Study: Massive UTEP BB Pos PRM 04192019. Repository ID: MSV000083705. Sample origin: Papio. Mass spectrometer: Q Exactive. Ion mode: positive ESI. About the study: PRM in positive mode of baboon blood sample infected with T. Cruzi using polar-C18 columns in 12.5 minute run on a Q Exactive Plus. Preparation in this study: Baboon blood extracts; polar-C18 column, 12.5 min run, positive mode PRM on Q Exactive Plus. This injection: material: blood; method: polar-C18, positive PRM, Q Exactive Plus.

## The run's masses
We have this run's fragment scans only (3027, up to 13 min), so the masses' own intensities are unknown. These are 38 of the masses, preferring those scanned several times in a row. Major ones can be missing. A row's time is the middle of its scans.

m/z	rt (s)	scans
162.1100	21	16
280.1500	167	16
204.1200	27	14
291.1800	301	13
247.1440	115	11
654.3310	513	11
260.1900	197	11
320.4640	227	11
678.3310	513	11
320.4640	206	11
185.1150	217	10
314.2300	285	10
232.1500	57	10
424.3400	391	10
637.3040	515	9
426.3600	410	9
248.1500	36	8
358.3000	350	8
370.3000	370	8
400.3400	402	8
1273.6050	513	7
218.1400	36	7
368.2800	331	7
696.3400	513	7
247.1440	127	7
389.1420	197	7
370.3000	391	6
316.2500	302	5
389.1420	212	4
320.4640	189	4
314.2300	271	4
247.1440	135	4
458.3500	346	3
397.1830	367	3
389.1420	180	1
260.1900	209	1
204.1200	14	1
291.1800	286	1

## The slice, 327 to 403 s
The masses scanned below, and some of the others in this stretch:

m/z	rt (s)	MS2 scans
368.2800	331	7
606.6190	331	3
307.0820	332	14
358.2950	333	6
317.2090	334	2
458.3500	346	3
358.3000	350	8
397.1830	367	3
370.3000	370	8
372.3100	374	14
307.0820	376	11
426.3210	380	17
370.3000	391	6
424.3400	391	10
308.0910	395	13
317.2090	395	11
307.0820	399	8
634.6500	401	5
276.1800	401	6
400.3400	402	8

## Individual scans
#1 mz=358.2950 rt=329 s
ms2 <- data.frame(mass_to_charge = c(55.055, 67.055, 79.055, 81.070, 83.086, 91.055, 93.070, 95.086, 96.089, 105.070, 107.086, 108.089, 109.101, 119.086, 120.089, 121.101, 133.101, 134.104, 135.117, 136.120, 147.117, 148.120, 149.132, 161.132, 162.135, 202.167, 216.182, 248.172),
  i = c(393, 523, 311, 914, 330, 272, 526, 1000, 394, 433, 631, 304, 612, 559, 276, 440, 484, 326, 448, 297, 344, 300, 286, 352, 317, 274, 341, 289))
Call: Tentative composition C20H40NO4+. This scan alone may not settle the call.
Peak assignments: 55.055: C4H7+; 67.055: C5H7+; 79.055: C6H7+; 81.070: C6H9+; 83.086: C6H11+; 91.055: C7H7+; 93.070: C7H9+; 95.086: C7H11+; 105.070: C8H9+; 107.086: C8H11+; 109.101: C8H13+; 119.086: C9H11+; 121.101: C9H13+; 133.101: C10H13+; 135.117: C10H15+; 147.117: C11H15+; 149.132: C11H17+; 161.132: C12H17+

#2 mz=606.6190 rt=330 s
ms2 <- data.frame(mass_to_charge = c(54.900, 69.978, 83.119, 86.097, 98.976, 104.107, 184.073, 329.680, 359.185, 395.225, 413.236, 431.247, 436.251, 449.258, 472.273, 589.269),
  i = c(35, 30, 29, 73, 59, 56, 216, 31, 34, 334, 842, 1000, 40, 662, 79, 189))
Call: Low-mass fragments fit 104.107 C5H14NO+, 86.097 C5H12N+.

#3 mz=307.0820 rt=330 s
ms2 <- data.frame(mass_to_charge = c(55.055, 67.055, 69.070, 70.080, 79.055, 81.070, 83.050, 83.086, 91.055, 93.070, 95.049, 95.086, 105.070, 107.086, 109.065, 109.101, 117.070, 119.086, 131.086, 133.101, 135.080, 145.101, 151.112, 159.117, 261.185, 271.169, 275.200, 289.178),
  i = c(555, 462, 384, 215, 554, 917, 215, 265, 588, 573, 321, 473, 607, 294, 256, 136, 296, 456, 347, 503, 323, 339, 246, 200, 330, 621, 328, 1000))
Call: Low-mass fragments fit 119.086 C9H11+, 109.101 C8H13+, 107.086 C8H11+, 95.086 C7H11+, 93.070 C7H9+, 91.055 C7H7+, 83.086 C6H11+, 81.070 C6H9+, 79.055 C6H7+, 69.070 C5H9+, 67.055 C5H7+, 55.055 C4H7+. Often a marker: 91.055 (benzyl or tropylium); isomers are possible.

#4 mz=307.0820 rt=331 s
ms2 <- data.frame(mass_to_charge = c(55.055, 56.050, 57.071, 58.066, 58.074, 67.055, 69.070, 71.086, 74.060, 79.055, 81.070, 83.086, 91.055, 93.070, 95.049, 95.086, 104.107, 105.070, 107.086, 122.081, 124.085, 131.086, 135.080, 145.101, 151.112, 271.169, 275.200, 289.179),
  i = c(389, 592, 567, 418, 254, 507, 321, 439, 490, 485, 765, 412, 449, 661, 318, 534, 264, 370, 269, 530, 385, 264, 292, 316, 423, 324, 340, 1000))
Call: Low-mass fragments fit 131.086 C10H11+, 122.081 C4H12NO3+, 105.070 C8H9+, 104.107 C5H14NO+, 95.086 C7H11+, 93.070 C7H9+, 91.055 C7H7+, 83.086 C6H11+, 81.070 C6H9+, 79.055 C6H7+, 74.060 C3H8NO+, 71.086 C5H11+, 69.070 C5H9+, 67.055 C5H7+, 58.066 C3H8N+, 57.071 C4H9+, 56.050 C3H6N+, 55.055 C4H7+. Often a marker: 104.107 (choline), 91.055 (benzyl or tropylium); isomers are possible.

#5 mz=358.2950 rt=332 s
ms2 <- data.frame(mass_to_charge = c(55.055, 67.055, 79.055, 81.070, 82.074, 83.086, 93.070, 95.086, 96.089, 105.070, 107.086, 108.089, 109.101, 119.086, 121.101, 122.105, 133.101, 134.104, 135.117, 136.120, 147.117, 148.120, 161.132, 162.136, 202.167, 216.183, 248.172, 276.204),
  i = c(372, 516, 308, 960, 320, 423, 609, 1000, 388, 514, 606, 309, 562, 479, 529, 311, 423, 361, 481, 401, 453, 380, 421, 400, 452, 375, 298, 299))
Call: Tentative composition C20H40NO4+. This scan alone may not settle the call.
Peak assignments: 55.055: C4H7+; 67.055: C5H7+; 79.055: C6H7+; 81.070: C6H9+; 83.086: C6H11+; 93.070: C7H9+; 95.086: C7H11+; 105.070: C8H9+; 107.086: C8H11+; 109.101: C8H13+; 119.086: C9H11+; 121.101: C9H13+; 133.101: C10H13+; 135.117: C10H15+; 147.117: C11H15+; 161.132: C12H17+

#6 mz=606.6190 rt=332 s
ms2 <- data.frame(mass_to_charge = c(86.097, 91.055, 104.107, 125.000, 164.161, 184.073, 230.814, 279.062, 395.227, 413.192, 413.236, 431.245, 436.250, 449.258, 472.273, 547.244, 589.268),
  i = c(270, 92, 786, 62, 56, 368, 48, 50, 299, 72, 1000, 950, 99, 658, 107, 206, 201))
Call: Low-mass fragments fit 104.107 C5H14NO+, 91.055 C7H7+, 86.097 C5H12N+. Often a marker: 104.107 (choline); isomers are possible.

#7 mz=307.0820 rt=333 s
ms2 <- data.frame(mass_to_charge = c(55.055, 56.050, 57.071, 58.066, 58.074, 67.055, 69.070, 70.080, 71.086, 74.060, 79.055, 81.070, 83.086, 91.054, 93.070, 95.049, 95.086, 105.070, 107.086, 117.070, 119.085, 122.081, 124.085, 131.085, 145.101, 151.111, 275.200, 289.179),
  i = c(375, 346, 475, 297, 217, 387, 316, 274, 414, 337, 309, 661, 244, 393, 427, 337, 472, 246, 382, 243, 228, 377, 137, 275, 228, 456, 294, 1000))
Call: Tentative composition C15H15O7+. This spectrum alone may not be enough to confirm it.
Peak assignments: 55.055: C4H7+; 57.071: C4H9+; 67.055: C5H7+; 69.070: C5H9+; 79.055: C6H7+; 81.070: C6H9+; 91.054: C7H7+; 93.070: C7H9+; 95.049: C6H7O+; 95.086: C7H11+; 105.070: C8H9+; 107.086: C8H11+; 117.070: C9H9+; 119.085: C9H11+; 131.085: C10H11+; 145.101: C11H13+

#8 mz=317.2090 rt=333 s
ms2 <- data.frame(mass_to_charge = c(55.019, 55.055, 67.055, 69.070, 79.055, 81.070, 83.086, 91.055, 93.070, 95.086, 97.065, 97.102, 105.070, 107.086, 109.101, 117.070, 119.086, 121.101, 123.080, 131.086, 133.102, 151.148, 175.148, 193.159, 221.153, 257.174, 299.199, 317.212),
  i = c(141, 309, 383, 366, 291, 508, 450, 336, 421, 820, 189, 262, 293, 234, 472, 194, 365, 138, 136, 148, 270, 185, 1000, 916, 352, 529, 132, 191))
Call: Ion C20H29O3+, likely [M+H]+ of C20H28O3; structure open. This scan alone may not settle the call.
Peak assignments: 55.019: C3H3O+; 55.055: C4H7+; 67.055: C5H7+; 69.070: C5H9+; 79.055: C6H7+; 81.070: C6H9+; 83.086: C6H11+; 91.055: C7H7+; 93.070: C7H9+; 95.086: C7H11+; 97.065: C6H9O+; 97.102: C7H13+; 105.070: C8H9+; 107.086: C8H11+; 109.101: C8H13+; 117.070: C9H9+; 119.086: C9H11+; 121.101: C9H13+; 123.080: C8H11O+; 131.086: C10H11+; 133.102: C10H13+; 151.148: C11H19+; 175.148: C13H19+; 193.159: C13H21O+; 221.153: C14H21O2+ (C6H8O lost); 299.199: C20H27O2+ (H2O lost); 317.212: C20H29O3+ (precursor)

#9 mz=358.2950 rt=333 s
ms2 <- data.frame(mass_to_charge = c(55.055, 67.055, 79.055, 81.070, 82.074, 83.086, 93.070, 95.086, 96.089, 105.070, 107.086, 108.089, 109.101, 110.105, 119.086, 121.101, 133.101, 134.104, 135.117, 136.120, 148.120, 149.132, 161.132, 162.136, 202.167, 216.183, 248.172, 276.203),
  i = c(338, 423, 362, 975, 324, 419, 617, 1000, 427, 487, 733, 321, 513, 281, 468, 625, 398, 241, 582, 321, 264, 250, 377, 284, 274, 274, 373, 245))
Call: Tentative composition C20H40NO4+. This scan alone may not settle the call.
Peak assignments: 55.055: C4H7+; 67.055: C5H7+; 79.055: C6H7+; 81.070: C6H9+; 83.086: C6H11+; 93.070: C7H9+; 95.086: C7H11+; 105.070: C8H9+; 107.086: C8H11+; 109.101: C8H13+; 119.086: C9H11+; 121.101: C9H13+; 133.101: C10H13+; 135.117: C10H15+; 149.132: C11H17+; 161.132: C12H17+

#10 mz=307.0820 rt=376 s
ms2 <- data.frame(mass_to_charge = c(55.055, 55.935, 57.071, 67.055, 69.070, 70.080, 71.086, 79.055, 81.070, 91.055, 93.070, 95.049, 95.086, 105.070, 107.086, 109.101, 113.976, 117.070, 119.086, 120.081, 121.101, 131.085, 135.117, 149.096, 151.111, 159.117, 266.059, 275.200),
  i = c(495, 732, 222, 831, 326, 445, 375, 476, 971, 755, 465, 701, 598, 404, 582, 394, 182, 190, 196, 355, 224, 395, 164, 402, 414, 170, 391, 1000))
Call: Low-mass fragments fit 119.086 C9H11+, 117.070 C9H9+, 109.101 C8H13+, 107.086 C8H11+, 95.086 C7H11+, 93.070 C7H9+, 91.055 C7H7+, 81.070 C6H9+, 79.055 C6H7+, 71.086 C5H11+, 69.070 C5H9+, 67.055 C5H7+, 57.071 C4H9+, 55.055 C4H7+. Often a marker: 91.055 (benzyl or tropylium); isomers are possible.

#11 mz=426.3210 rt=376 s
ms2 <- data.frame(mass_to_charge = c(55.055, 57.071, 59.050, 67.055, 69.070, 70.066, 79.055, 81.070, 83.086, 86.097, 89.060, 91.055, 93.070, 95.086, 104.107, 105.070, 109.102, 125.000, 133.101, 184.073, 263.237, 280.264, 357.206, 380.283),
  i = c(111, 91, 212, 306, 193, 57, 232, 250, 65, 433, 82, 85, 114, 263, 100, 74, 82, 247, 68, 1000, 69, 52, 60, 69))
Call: Low-mass fragments fit 109.102 C8H13+, 105.070 C8H9+, 104.107 C5H14NO+, 95.086 C7H11+, 93.070 C7H9+, 91.055 C7H7+, 89.060 C4H9O2+, 86.097 C5H12N+, 83.086 C6H11+, 81.070 C6H9+, 79.055 C6H7+, 70.066 C4H8N+, 69.070 C5H9+, 67.055 C5H7+, 59.050 C3H7O+, 57.071 C4H9+, 55.055 C4H7+.

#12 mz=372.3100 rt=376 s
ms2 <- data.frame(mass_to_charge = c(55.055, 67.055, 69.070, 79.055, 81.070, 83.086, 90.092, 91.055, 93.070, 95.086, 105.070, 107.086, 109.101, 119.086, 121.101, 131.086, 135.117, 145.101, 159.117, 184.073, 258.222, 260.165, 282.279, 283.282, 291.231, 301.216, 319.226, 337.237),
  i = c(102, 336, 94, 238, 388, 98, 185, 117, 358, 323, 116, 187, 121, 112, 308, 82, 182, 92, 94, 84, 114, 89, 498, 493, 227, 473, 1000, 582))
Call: Tentative composition C21H42NO4+. This scan alone may not settle the call.
Peak assignments: 55.055: C4H7+; 67.055: C5H7+; 69.070: C5H9+; 79.055: C6H7+; 81.070: C6H9+; 83.086: C6H11+; 90.092: C4H12NO+; 91.055: C7H7+; 93.070: C7H9+; 95.086: C7H11+; 105.070: C8H9+; 107.086: C8H11+; 109.101: C8H13+; 119.086: C9H11+; 121.101: C9H13+; 131.086: C10H11+; 135.117: C10H15+; 145.101: C11H13+; 159.117: C12H15+; 258.222: C18H28N+; 282.279: C18H36NO+ (C3H6O3 lost); 291.231: C19H31O2+

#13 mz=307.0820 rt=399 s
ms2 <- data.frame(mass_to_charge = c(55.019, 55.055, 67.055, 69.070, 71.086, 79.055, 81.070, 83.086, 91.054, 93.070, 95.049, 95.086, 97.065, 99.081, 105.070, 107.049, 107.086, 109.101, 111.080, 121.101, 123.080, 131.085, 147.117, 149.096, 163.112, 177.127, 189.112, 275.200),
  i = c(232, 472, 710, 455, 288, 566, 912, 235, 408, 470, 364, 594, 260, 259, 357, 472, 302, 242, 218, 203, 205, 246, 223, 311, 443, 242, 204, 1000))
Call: Low-mass fragments fit 105.070 C8H9+, 95.086 C7H11+, 93.070 C7H9+, 91.054 C7H7+, 83.086 C6H11+, 81.070 C6H9+, 79.055 C6H7+, 71.086 C5H11+, 69.070 C5H9+, 67.055 C5H7+, 55.055 C4H7+, 55.019 C3H3O+. Often a marker: 91.054 (benzyl or tropylium); isomers are possible.

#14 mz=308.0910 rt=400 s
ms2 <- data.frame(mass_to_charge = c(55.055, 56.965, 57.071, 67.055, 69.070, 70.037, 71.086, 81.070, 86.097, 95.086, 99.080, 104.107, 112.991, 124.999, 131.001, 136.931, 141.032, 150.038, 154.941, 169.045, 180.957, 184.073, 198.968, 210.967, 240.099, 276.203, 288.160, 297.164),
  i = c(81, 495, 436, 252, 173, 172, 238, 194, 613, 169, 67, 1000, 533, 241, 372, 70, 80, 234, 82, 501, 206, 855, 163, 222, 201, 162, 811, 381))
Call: Low-mass fragments fit 104.107 C5H14NO+, 95.086 C7H11+, 86.097 C5H12N+, 81.070 C6H9+, 71.086 C5H11+, 69.070 C5H9+, 67.055 C5H7+, 57.071 C4H9+, 55.055 C4H7+. Often a marker: 104.107 (choline); isomers are possible.

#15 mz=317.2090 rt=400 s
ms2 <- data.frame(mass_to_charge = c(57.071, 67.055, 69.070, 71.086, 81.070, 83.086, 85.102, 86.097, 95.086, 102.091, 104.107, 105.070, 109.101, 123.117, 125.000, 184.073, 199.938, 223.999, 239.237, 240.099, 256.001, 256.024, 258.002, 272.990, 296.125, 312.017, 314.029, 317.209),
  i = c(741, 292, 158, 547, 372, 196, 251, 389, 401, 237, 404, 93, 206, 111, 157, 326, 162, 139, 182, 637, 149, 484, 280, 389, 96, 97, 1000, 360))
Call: Low-mass fragments fit 123.117 C9H15+, 104.107 C5H14NO+, 95.086 C7H11+, 86.097 C5H12N+, 85.102 C6H13+, 83.086 C6H11+, 81.070 C6H9+, 71.086 C5H11+, 69.070 C5H9+, 67.055 C5H7+, 57.071 C4H9+. Often a marker: 104.107 (choline); isomers are possible.

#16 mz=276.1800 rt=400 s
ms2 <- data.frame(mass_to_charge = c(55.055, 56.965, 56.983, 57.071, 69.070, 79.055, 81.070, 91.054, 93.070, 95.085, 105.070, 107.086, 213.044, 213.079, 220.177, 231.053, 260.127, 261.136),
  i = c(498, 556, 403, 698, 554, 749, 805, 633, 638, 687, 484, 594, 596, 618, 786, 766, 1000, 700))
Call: Tentative composition C13H26NO5+. This scan alone may not settle the call.
Peak assignments: 55.055: C4H7+; 57.071: C4H9+; 69.070: C5H9+; 79.055: C6H7+; 81.070: C6H9+; 91.054: C7H7+; 93.070: C7H9+; 95.085: C7H11+; 105.070: C8H9+; 107.086: C8H11+

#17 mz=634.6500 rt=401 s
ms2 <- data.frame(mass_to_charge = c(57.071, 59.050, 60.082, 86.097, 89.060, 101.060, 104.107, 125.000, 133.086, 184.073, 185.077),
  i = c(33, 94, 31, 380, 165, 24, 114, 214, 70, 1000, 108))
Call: Low-mass fragments fit 104.107 C5H14NO+, 89.060 C4H9O2+, 86.097 C5H12N+, 59.050 C3H7O+. Often a marker: 89.060 (polyethylene glycol unit); isomers are possible.

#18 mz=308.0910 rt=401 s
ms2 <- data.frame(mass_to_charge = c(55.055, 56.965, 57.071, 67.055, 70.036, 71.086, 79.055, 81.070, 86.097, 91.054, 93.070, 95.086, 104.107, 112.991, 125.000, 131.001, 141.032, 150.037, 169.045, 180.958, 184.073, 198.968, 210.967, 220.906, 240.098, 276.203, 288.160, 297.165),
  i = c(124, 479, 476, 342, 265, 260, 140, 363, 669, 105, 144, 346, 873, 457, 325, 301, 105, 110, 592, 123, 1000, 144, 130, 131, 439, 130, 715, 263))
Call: Low-mass fragments fit 104.107 C5H14NO+, 95.086 C7H11+, 93.070 C7H9+, 91.054 C7H7+, 86.097 C5H12N+, 81.070 C6H9+, 79.055 C6H7+, 71.086 C5H11+, 67.055 C5H7+, 57.071 C4H9+, 55.055 C4H7+. Often a marker: 104.107 (choline); isomers are possible.

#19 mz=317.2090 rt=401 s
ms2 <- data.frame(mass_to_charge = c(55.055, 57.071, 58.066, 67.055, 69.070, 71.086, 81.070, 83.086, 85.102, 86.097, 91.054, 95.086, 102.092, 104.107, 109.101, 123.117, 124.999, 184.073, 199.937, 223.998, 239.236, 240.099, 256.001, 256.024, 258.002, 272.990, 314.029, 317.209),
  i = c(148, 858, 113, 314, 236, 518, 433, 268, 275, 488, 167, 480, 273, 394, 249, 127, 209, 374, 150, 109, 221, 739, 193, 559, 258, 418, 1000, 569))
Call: Low-mass fragments fit 104.107 C5H14NO+, 95.086 C7H11+, 91.054 C7H7+, 86.097 C5H12N+, 85.102 C6H13+, 83.086 C6H11+, 81.070 C6H9+, 71.086 C5H11+, 69.070 C5H9+, 67.055 C5H7+, 58.066 C3H8N+, 57.071 C4H9+, 55.055 C4H7+. Often a marker: 104.107 (choline), 91.054 (benzyl or tropylium); isomers are possible.

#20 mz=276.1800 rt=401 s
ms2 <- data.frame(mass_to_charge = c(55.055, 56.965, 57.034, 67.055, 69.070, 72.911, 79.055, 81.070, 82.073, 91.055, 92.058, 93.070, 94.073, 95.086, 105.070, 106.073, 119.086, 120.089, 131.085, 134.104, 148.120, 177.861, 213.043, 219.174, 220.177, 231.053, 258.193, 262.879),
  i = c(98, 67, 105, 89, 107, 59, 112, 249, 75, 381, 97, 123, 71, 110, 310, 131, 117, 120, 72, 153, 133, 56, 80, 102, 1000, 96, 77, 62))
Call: Tentative composition C13H26NO5+. This scan alone may not settle the call.

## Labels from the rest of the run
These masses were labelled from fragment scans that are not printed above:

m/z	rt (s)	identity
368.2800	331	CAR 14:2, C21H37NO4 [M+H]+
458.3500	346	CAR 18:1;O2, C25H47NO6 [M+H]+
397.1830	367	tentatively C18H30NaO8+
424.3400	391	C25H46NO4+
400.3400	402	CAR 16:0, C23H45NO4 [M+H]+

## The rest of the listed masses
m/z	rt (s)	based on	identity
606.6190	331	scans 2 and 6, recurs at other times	not assigned (perhaps background, or a peak's tail)
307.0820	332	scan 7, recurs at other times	tentatively C15H15O7+ (perhaps background, or a peak's tail)
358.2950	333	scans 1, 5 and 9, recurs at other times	tentatively C20H40NO4+ (perhaps background, or a peak's tail)
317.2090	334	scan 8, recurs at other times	probably C20H28O3 [M+H]+ (perhaps background, or a peak's tail)
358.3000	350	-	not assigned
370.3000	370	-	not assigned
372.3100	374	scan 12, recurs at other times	tentatively C21H42NO4+ (perhaps background, or a peak's tail)
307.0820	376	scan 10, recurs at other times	not assigned (perhaps background, or a peak's tail)
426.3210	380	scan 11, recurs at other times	not assigned (perhaps background, or a peak's tail)
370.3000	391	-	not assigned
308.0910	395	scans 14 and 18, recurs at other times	not assigned (perhaps background, or a peak's tail)
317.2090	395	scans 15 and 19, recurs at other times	not assigned (perhaps background, or a peak's tail)
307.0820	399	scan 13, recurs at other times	not assigned (perhaps background, or a peak's tail)
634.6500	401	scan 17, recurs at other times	not assigned (perhaps background, or a peak's tail)
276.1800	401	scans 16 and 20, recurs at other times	tentatively C13H26NO5+ (perhaps background, or a peak's tail)